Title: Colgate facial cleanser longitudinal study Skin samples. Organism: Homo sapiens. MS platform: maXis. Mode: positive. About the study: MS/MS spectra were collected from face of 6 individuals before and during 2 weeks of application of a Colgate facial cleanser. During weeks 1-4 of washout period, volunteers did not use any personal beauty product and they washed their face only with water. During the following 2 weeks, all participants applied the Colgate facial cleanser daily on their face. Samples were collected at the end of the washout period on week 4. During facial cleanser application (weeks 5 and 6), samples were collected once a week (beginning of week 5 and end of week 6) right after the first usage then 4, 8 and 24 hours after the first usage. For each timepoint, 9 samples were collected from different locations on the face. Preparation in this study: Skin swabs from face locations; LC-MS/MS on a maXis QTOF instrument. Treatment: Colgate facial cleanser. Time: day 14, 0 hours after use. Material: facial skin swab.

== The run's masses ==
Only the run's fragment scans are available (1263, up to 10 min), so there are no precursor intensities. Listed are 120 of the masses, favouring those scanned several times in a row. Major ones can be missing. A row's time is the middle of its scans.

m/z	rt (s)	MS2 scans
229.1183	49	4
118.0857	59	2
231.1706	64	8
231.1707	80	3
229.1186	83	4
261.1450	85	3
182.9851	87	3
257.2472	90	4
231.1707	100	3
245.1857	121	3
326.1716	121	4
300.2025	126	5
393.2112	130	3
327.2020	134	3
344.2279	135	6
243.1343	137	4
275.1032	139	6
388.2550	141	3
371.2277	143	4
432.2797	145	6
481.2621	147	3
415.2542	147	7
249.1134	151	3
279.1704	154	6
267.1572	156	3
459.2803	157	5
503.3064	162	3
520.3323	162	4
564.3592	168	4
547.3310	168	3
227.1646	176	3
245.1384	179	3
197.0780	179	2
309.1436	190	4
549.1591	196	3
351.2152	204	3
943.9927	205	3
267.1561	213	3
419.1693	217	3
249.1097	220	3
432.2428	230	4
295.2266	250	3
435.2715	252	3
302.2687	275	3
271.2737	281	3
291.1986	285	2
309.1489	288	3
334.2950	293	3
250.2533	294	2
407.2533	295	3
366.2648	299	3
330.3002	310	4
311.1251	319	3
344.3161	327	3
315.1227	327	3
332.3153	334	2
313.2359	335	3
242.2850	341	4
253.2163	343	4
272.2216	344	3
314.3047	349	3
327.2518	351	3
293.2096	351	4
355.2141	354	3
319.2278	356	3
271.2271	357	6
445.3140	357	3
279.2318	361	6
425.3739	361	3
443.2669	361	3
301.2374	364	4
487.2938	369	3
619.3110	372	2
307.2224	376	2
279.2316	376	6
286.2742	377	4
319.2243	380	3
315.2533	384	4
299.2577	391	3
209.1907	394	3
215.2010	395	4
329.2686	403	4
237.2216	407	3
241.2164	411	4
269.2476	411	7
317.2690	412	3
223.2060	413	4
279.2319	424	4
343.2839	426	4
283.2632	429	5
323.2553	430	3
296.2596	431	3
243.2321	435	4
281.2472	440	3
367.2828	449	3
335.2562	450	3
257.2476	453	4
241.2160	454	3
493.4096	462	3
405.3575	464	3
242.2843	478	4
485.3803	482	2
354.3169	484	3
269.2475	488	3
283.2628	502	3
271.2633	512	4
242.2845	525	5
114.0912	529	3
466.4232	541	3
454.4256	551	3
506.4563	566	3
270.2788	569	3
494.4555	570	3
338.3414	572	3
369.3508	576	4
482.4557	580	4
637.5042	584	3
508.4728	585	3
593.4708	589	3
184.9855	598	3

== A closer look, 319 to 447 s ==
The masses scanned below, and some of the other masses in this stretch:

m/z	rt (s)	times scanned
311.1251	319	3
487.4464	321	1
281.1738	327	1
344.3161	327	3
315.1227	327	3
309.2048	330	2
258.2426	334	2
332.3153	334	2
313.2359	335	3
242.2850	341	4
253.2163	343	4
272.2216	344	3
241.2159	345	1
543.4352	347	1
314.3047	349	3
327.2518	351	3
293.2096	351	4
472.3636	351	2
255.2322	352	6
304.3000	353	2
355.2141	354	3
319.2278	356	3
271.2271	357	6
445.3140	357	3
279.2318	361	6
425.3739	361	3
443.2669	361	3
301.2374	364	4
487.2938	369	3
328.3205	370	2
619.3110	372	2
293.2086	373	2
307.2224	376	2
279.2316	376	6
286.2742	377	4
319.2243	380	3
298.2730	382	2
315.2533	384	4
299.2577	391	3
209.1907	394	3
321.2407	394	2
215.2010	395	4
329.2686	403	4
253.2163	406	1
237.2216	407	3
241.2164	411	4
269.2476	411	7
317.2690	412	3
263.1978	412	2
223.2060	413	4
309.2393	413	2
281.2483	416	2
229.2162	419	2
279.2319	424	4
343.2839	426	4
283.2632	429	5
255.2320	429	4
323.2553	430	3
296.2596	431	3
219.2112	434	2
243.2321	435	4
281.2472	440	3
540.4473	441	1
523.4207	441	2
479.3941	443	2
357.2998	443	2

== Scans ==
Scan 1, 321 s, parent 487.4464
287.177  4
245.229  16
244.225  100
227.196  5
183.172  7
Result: Ion formula C28H59N2O4+; adduct and structure open.
Peak formulas, by exact mass:
- 244.225 C14H30NO2+

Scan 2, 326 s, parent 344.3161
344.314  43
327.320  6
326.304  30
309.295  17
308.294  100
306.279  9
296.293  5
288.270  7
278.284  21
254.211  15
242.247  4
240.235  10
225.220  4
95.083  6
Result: Likely formula C20H41NO3 ([M+H]+, ion C20H42NO3+).
Peak formulas, by exact mass:
- 225.220 C15H29O+
- 242.247 C15H32NO+
- 278.284 C19H36N+
- 296.293 C19H38NO+ (CH4O2 lost)
- 308.294 C20H38NO+ (2 H2O lost)
- 326.304 C20H40NO2+ (H2O lost)
- 344.314 precursor

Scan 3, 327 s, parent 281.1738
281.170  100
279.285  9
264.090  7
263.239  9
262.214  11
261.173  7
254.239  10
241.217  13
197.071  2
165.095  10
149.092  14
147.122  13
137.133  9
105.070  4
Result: By mass alone: 137.133 C10H17+, 105.070 C8H9+.

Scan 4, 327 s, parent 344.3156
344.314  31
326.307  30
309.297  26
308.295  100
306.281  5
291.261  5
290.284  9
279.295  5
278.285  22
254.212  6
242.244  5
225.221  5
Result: Likely formula C20H41NO3 ([M+H]+, ion C20H42NO3+).
Peak formulas, by exact mass:
- 225.221 C15H29O+
- 278.285 C19H36N+
- 290.284 C20H36N+ (3 H2O lost)
- 308.295 C20H38NO+ (2 H2O lost)
- 326.307 C20H40NO2+ (H2O lost)
- 344.314 precursor

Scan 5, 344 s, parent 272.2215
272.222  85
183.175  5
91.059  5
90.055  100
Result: Ion formula C15H30NO3+; adduct and structure open. Likely class: Carboxylic acids and derivatives.
Peak formulas, by exact mass:
- 90.055 C3H8NO2+
- 183.175 C12H23O+ (C3H7NO2 lost)
- 272.222 precursor

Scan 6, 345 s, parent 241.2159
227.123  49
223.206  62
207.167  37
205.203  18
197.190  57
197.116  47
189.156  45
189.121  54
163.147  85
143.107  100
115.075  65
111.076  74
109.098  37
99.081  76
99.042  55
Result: Ion formula C15H29O2+; adduct and structure open.
Peak formulas, by exact mass:
- 99.081 C6H11O+
- 115.075 C6H11O2+
- 143.107 C8H15O2+ (C7H14 lost)
- 163.147 C12H19+
- 197.190 C13H25O+ (C2H4O lost)
- 223.206 C15H27O+ (H2O lost)

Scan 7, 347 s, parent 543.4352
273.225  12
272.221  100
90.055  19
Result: Ion formula C30H59N2O6+; adduct and structure open.
Peak formulas, by exact mass:
- 90.055 C3H8NO2+
- 272.221 C15H30NO3+

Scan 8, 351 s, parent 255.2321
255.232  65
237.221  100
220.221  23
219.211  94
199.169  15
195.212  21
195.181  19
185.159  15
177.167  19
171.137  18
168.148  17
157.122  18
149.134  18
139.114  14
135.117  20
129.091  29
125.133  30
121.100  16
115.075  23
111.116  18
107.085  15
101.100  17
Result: Ion formula C16H31O2+; adduct and structure open.
Peak formulas, by exact mass:
- 107.085 C8H11+
- 111.116 C8H15+
- 115.075 C6H11O2+
- 121.100 C9H13+
- 125.133 C9H17+
- 129.091 C7H13O2+
- 135.117 C10H15+
- 157.122 C9H17O2+ (C7H14 lost)
- 171.137 C10H19O2+ (C6H12 lost)
- 199.169 C12H23O2+ (C4H8 lost)
- 219.211 C16H27+ (2 H2O lost)
- 237.221 C16H29O+ (H2O lost)
- 255.232 precursor

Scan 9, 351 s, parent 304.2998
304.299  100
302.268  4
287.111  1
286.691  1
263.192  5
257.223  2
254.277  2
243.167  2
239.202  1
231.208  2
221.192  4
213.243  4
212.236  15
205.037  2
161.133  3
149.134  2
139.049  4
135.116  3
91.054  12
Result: Ion formula C21H38N+; adduct and structure open.
Peak formulas, by exact mass:
- 91.054 C7H7+
- 135.116 C10H15+
- 161.133 C12H17+
- 212.236 C14H30N+ (C7H8 lost)
- 304.299 precursor

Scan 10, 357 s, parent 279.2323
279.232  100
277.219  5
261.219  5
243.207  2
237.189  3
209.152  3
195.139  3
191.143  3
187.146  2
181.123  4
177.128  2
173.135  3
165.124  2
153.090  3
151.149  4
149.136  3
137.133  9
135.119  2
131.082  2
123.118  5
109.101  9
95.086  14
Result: Ion formula C18H31O2+; adduct and structure open.
Peak formulas, by exact mass:
- 95.086 C7H11+
- 109.101 C8H13+
- 123.118 C9H15+
- 137.133 C10H17+
- 153.090 C9H13O2+
- 177.128 C12H17O+
- 181.123 C11H17O2+ (C7H14 lost)
- 191.143 C13H19O+ (C5H12O lost)
- 209.152 C13H21O2+ (C5H10 lost)
- 279.232 precursor

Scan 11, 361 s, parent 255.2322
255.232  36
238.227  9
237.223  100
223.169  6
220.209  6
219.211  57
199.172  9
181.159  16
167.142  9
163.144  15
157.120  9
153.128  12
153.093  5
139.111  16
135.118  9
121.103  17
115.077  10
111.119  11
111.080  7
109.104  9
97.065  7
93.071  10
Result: Ion formula C16H31O2+; adduct and structure open.
Peak formulas, by exact mass:
- 93.071 C7H9+
- 97.065 C6H9O+
- 111.080 C7H11O+
- 135.118 C10H15+
- 139.111 C9H15O+
- 153.128 C10H17O+
- 167.142 C11H19O+ (C5H12O lost)
- 181.159 C12H21O+ (C4H10O lost)
- 219.211 C16H27+ (2 H2O lost)
- 237.223 C16H29O+ (H2O lost)
- 255.232 precursor

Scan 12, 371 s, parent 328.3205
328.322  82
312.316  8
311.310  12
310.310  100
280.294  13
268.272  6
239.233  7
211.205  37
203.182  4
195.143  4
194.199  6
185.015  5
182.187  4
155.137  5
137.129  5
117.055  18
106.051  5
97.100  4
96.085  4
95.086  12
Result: Likely formula C20H41NO2 ([M+H]+, ion C20H42NO2+).
Peak formulas, by exact mass:
- 95.086 C7H11+
- 97.100 C7H13+
- 211.205 C14H27O+
- 310.310 C20H40NO+ (H2O lost)
- 328.322 precursor

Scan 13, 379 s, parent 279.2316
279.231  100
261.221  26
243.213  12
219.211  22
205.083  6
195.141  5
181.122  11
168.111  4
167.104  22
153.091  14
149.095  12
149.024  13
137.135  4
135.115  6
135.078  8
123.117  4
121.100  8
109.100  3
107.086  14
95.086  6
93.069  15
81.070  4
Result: Ion formula C18H31O2+; adduct and structure open.
Peak formulas, by exact mass:
- 81.070 C6H9+
- 93.069 C7H9+
- 95.086 C7H11+
- 107.086 C8H11+
- 109.100 C8H13+
- 121.100 C9H13+
- 123.117 C9H15+
- 135.115 C10H15+
- 149.095 C10H13O+
- 153.091 C9H13O2+
- 181.122 C11H17O2+ (C7H14 lost)
- 219.211 C16H27+ (C2H4O2 lost)
- 261.221 C18H29O+ (H2O lost)
- 279.231 precursor

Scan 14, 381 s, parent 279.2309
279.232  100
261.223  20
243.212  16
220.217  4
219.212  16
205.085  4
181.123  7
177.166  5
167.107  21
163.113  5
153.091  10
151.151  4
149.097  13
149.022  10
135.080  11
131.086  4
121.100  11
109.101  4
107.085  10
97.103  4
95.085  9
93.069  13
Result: Ion formula C18H31O2+; adduct and structure open. Likely class: Fatty Acyls.
Peak formulas, by exact mass:
- 93.069 C7H9+
- 95.085 C7H11+
- 107.085 C8H11+
- 109.101 C8H13+
- 121.100 C9H13+
- 131.086 C10H11+
- 135.080 C9H11O+
- 149.097 C10H13O+
- 153.091 C9H13O2+
- 167.107 C10H15O2+
- 181.123 C11H17O2+ (C7H14 lost)
- 219.212 C16H27+ (C2H4O2 lost)
- 243.212 C18H27+ (2 H2O lost)
- 261.223 C18H29O+ (H2O lost)
- 279.232 precursor

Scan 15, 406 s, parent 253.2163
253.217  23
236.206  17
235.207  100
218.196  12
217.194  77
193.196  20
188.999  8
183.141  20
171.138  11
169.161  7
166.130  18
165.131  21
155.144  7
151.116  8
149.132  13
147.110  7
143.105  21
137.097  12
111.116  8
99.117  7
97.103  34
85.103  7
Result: Ion formula C16H29O2+; adduct and structure open.
Peak formulas, by exact mass:
- 99.117 C7H15+
- 111.116 C8H15+
- 137.097 C9H13O+
- 143.105 C8H15O2+
- 149.132 C11H17+
- 155.144 C10H19O+ (C6H10O lost)
- 171.138 C10H19O2+ (C6H10 lost)
- 193.196 C14H25+ (C2H4O2 lost)
- 217.194 C16H25+ (2 H2O lost)
- 235.207 C16H27O+ (H2O lost)
- 253.217 precursor

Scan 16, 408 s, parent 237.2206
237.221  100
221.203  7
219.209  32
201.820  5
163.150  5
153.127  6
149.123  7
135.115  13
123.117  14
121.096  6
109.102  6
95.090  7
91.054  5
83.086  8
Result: Ion formula C16H29O+; adduct and structure open. Possibly formed in the source.
Peak formulas, by exact mass:
- 83.086 C6H11+
- 91.054 C7H7+
- 109.102 C8H13+
- 123.117 C9H15+
- 135.115 C10H15+
- 153.127 C10H17O+ (C6H12 lost)
- 219.209 C16H27+ (H2O lost)
- 237.221 precursor

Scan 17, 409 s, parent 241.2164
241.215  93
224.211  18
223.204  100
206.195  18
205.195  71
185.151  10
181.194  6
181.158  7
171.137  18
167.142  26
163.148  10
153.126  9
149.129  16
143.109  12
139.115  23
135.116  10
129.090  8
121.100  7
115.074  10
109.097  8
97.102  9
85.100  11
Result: Likely formula C15H28O2 ([M+H]+, ion C15H29O2+).
Peak formulas, by exact mass:
- 85.100 C6H13+
- 97.102 C7H13+
- 121.100 C9H13+
- 129.090 C7H13O2+
- 163.148 C12H19+
- 167.142 C11H19O+ (C4H10O lost)
- 171.137 C10H19O2+ (C5H10 lost)
- 181.158 C12H21O+ (C3H8O lost)
- 181.194 C13H25+ (C2H4O2 lost)
- 205.195 C15H25+ (2 H2O lost)
- 223.204 C15H27O+ (H2O lost)
- 241.215 precursor

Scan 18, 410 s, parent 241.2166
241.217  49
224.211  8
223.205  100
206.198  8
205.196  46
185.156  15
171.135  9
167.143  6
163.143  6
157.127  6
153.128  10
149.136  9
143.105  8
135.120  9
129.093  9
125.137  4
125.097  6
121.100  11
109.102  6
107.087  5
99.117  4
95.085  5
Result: Likely formula C15H28O2 ([M+H]+, ion C15H29O2+).
Peak formulas, by exact mass:
- 95.085 C7H11+
- 99.117 C7H15+
- 109.102 C8H13+
- 121.100 C9H13+
- 153.128 C10H17O+ (C5H12O lost)
- 167.143 C11H19O+ (C4H10O lost)
- 205.196 C15H25+ (2 H2O lost)
- 223.205 C15H27O+ (H2O lost)
- 241.217 precursor

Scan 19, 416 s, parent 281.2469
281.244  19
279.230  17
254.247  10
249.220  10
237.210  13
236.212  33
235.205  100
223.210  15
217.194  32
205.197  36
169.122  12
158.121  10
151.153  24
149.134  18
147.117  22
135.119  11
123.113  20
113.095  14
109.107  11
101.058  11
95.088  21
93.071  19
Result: Ion formula C18H33O2+; adduct and structure open.
Peak formulas, by exact mass:
- 93.071 C7H9+
- 113.095 C7H13O+
- 147.117 C11H15+
- 169.122 C10H17O2+
- 217.194 C16H25+
- 235.205 C16H27O+ (C2H6O lost)
- 249.220 C17H29O+ (CH4O lost)

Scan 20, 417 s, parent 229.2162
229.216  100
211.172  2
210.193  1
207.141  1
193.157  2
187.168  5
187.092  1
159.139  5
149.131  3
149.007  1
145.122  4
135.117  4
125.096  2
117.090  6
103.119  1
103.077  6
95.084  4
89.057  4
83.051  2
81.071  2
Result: Likely formula C14H28O2 ([M+H]+, ion C14H29O2+).
Peak formulas, by exact mass:
- 95.084 C7H11+
- 117.090 C6H13O2+
- 125.096 C8H13O+
- 145.122 C8H17O2+ (C6H12 lost)
- 149.131 C11H17+
- 159.139 C9H19O2+ (C5H10 lost)
- 187.168 C11H23O2+ (C3H6 lost)
- 229.216 precursor
Candidates for C14H28O2 [M+H]+, with the chance of each:
- Methyl tridecanoate, CCCCCCCCCCCCC(=O)OC (0.36)
- Ethyl dodecanoate, CCCCCCCCCCCC(=O)OCC (0.11)
- Dodecyl acetate, CCCCCCCCCCCCOC(C)=O (0.09)
- not listed (0.44)

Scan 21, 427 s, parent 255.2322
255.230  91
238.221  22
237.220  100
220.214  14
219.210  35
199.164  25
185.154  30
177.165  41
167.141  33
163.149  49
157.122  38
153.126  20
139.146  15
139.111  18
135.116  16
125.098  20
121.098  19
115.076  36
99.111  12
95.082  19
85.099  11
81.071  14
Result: Ion formula C16H31O2+; adduct and structure open.
Peak formulas, by exact mass:
- 81.071 C6H9+
- 115.076 C6H11O2+
- 135.116 C10H15+
- 139.111 C9H15O+
- 153.126 C10H17O+
- 157.122 C9H17O2+ (C7H14 lost)
- 177.165 C13H21+
- 185.154 C11H21O2+ (C5H10 lost)
- 219.210 C16H27+ (2 H2O lost)
- 237.220 C16H29O+ (H2O lost)
- 255.230 precursor

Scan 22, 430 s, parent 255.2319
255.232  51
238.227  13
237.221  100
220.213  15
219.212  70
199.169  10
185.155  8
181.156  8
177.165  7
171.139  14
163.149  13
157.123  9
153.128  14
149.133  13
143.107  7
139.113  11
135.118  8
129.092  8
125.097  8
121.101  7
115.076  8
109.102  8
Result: Ion formula C16H31O2+; adduct and structure open.
Peak formulas, by exact mass:
- 109.102 C8H13+
- 115.076 C6H11O2+
- 121.101 C9H13+
- 125.097 C8H13O+
- 129.092 C7H13O2+
- 139.113 C9H15O+
- 143.107 C8H15O2+
- 153.128 C10H17O+
- 157.123 C9H17O2+ (C7H14 lost)
- 171.139 C10H19O2+ (C6H12 lost)
- 177.165 C13H21+
- 185.155 C11H21O2+ (C5H10 lost)
- 199.169 C12H23O2+ (C4H8 lost)
- 219.212 C16H27+ (2 H2O lost)
- 237.221 C16H29O+ (H2O lost)
- 255.232 precursor

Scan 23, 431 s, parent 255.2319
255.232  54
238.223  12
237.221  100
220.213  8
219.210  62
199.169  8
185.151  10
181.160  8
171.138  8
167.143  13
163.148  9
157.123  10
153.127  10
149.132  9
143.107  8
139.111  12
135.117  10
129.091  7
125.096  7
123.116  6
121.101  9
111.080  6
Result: Ion formula C16H31O2+; adduct and structure open.
Peak formulas, by exact mass:
- 111.080 C7H11O+
- 121.101 C9H13+
- 123.116 C9H15+
- 125.096 C8H13O+
- 129.091 C7H13O2+
- 135.117 C10H15+
- 139.111 C9H15O+
- 143.107 C8H15O2+
- 153.127 C10H17O+
- 157.123 C9H17O2+ (C7H14 lost)
- 167.143 C11H19O+ (C5H12O lost)
- 171.138 C10H19O2+ (C6H12 lost)
- 181.160 C12H21O+ (C4H10O lost)
- 199.169 C12H23O2+ (C4H8 lost)
- 219.210 C16H27+ (2 H2O lost)
- 237.221 C16H29O+ (H2O lost)
- 255.232 precursor

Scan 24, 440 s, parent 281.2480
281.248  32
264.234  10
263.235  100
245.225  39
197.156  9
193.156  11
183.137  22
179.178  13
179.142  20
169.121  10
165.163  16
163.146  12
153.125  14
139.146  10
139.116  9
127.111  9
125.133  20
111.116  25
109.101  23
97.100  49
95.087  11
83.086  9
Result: Ion formula C18H33O2+; adduct and structure open. Likely class: Fatty Acyls.
Peak formulas, by exact mass:
- 83.086 C6H11+
- 95.087 C7H11+
- 97.100 C7H13+
- 109.101 C8H13+
- 111.116 C8H15+
- 125.133 C9H17+
- 127.111 C8H15O+
- 165.163 C12H21+
- 169.121 C10H17O2+
- 179.142 C12H19O+
- 183.137 C11H19O2+ (C7H14 lost)
- 245.225 C18H29+ (2 H2O lost)
- 263.235 C18H31O+ (H2O lost)
- 281.248 precursor

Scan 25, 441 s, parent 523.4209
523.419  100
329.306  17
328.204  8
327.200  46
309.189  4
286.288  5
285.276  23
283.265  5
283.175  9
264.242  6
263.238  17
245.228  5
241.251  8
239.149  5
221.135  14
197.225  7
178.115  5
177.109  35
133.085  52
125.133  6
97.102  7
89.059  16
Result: Likely formula C28H58O8 ([M+H]+, ion C28H59O8+).
Peak formulas, by exact mass:
- 97.102 C7H13+
- 125.133 C9H17+
- 197.225 C14H29+
- 239.149 C10H23O6+
- 241.251 C16H33O+
- 263.238 C18H31O+
- 283.175 C12H27O7+
- 285.276 C18H37O2+
- 309.189 C14H29O7+
- 327.200 C14H31O8+
- 329.306 C20H41O3+
- 523.419 precursor
Candidates for C28H58O8 [M+H]+, with the chance of each:
- CCCCCCCCCCCCCCOCCOCCOCCOCCOCCOCCOCCO (0.45)
- not listed (0.55)

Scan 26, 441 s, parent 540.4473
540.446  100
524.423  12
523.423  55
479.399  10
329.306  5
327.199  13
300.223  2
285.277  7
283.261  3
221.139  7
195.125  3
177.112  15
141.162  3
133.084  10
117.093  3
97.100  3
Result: Elutes with scan 25, and together they fit one molecule, C28H58O8, as [M+H]+ there and [M+NH4]+ here. Tentatively CCCCCCCCCCCCCCOCCOCCOCCOCCOCCOCCOCCO or a related isomer (C28H58O8, [M+NH4]+).
Peak formulas, by exact mass:
- 97.100 C7H13+
- 283.261 C18H35O2+
- 285.277 C18H37O2+
- 327.199 C14H31O8+
- 523.423 C28H59O8+ (NH3 lost)
- 540.446 precursor

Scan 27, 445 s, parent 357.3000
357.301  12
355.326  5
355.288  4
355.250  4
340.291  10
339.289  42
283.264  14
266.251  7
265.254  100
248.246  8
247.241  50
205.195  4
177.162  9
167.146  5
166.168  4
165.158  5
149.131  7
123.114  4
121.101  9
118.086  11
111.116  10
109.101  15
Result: Likely formula C21H40O4 ([M+H]+, ion C21H41O4+).
Peak formulas, by exact mass:
- 109.101 C8H13+
- 111.116 C8H15+
- 121.101 C9H13+
- 247.241 C18H31+
- 265.254 C18H33O+ (C3H8O3 lost)
- 283.264 C18H35O2+ (C3H6O2 lost)
- 339.289 C21H39O3+ (H2O lost)
- 357.301 precursor

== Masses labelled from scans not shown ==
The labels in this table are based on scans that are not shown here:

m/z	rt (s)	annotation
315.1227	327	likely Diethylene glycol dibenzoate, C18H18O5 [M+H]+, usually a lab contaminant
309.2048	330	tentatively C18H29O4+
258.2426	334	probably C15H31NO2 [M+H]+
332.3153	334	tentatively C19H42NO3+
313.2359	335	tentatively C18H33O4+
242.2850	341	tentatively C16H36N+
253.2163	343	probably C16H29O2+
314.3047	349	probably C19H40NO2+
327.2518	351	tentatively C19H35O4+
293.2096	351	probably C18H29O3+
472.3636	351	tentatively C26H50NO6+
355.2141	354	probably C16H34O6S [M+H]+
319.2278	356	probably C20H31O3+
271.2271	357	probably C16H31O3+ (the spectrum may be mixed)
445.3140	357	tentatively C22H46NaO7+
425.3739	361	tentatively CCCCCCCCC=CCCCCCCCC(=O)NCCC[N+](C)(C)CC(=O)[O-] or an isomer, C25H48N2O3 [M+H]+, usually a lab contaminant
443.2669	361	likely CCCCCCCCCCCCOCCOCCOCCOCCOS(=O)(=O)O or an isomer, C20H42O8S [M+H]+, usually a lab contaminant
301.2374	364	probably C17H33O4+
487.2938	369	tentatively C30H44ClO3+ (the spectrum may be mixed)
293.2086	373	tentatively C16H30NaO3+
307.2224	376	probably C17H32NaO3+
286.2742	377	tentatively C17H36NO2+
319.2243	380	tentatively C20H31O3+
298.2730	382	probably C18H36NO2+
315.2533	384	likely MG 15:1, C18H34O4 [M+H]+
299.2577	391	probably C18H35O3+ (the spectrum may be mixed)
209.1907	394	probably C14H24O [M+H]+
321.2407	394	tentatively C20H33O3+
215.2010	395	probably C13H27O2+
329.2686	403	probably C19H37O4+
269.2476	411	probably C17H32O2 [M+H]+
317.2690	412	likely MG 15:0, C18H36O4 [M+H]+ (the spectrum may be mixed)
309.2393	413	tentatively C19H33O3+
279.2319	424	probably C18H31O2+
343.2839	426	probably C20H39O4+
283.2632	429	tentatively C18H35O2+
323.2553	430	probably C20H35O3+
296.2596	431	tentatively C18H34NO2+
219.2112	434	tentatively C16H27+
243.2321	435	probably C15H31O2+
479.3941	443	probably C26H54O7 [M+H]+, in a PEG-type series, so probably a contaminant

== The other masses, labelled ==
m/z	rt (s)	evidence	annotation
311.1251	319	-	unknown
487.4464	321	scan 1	C28H59N2O4+
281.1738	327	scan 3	unknown
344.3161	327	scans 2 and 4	probably C20H41NO3 [M+H]+
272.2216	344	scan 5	C15H30NO3+
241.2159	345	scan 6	C15H29O2+
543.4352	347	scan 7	C30H59N2O6+
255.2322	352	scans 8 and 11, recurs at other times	C16H31O2+ (perhaps background, or a peak's tail)
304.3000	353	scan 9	C21H38N+
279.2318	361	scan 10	C18H31O2+
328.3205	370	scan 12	probably C20H41NO2 [M+H]+
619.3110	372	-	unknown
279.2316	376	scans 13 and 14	C18H31O2+
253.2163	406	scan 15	C16H29O2+
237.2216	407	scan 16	C16H29O+
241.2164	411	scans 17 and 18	probably C15H28O2 [M+H]+
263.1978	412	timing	probably [M+Na]+ of the molecule that gives 241.2164 (C15H28O2)
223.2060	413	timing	probably [M+H-H2O]+ of the molecule that gives 241.2164 (C15H28O2)
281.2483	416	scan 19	C18H33O2+
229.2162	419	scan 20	probably C14H28O2 [M+H]+
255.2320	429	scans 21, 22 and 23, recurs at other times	C16H31O2+ (perhaps background, or a peak's tail)
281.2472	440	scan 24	C18H33O2+
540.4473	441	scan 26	tentatively CCCCCCCCCCCCCCOCCOCCOCCOCCOCCOCCOCCO or an isomer, C28H58O8 [M+NH4]+, usually a lab contaminant
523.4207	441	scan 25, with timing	probably [M+H]+ of the molecule that gives 540.4473 (tentatively CCCCCCCCCCCCCCOCCOCCOCCOCCOCCOCCOCCO or an isomer), usually a lab contaminant
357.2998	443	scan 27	probably C21H40O4 [M+H]+

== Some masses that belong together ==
- At 411 s, 3 masses probably come from one molecule, C15H28O2: 241.2164 [M+H]+, 263.1978 [M+Na]+ and 223.2060 [M+H-H2O]+.
- At 441 s, 2 masses probably come from one molecule, tentatively CCCCCCCCCCCCCCOCCOCCOCCOCCOCCOCCOCCO or an isomer (C28H58O8), usually a lab contaminant: 540.4473 [M+NH4]+ and 523.4207 [M+H]+.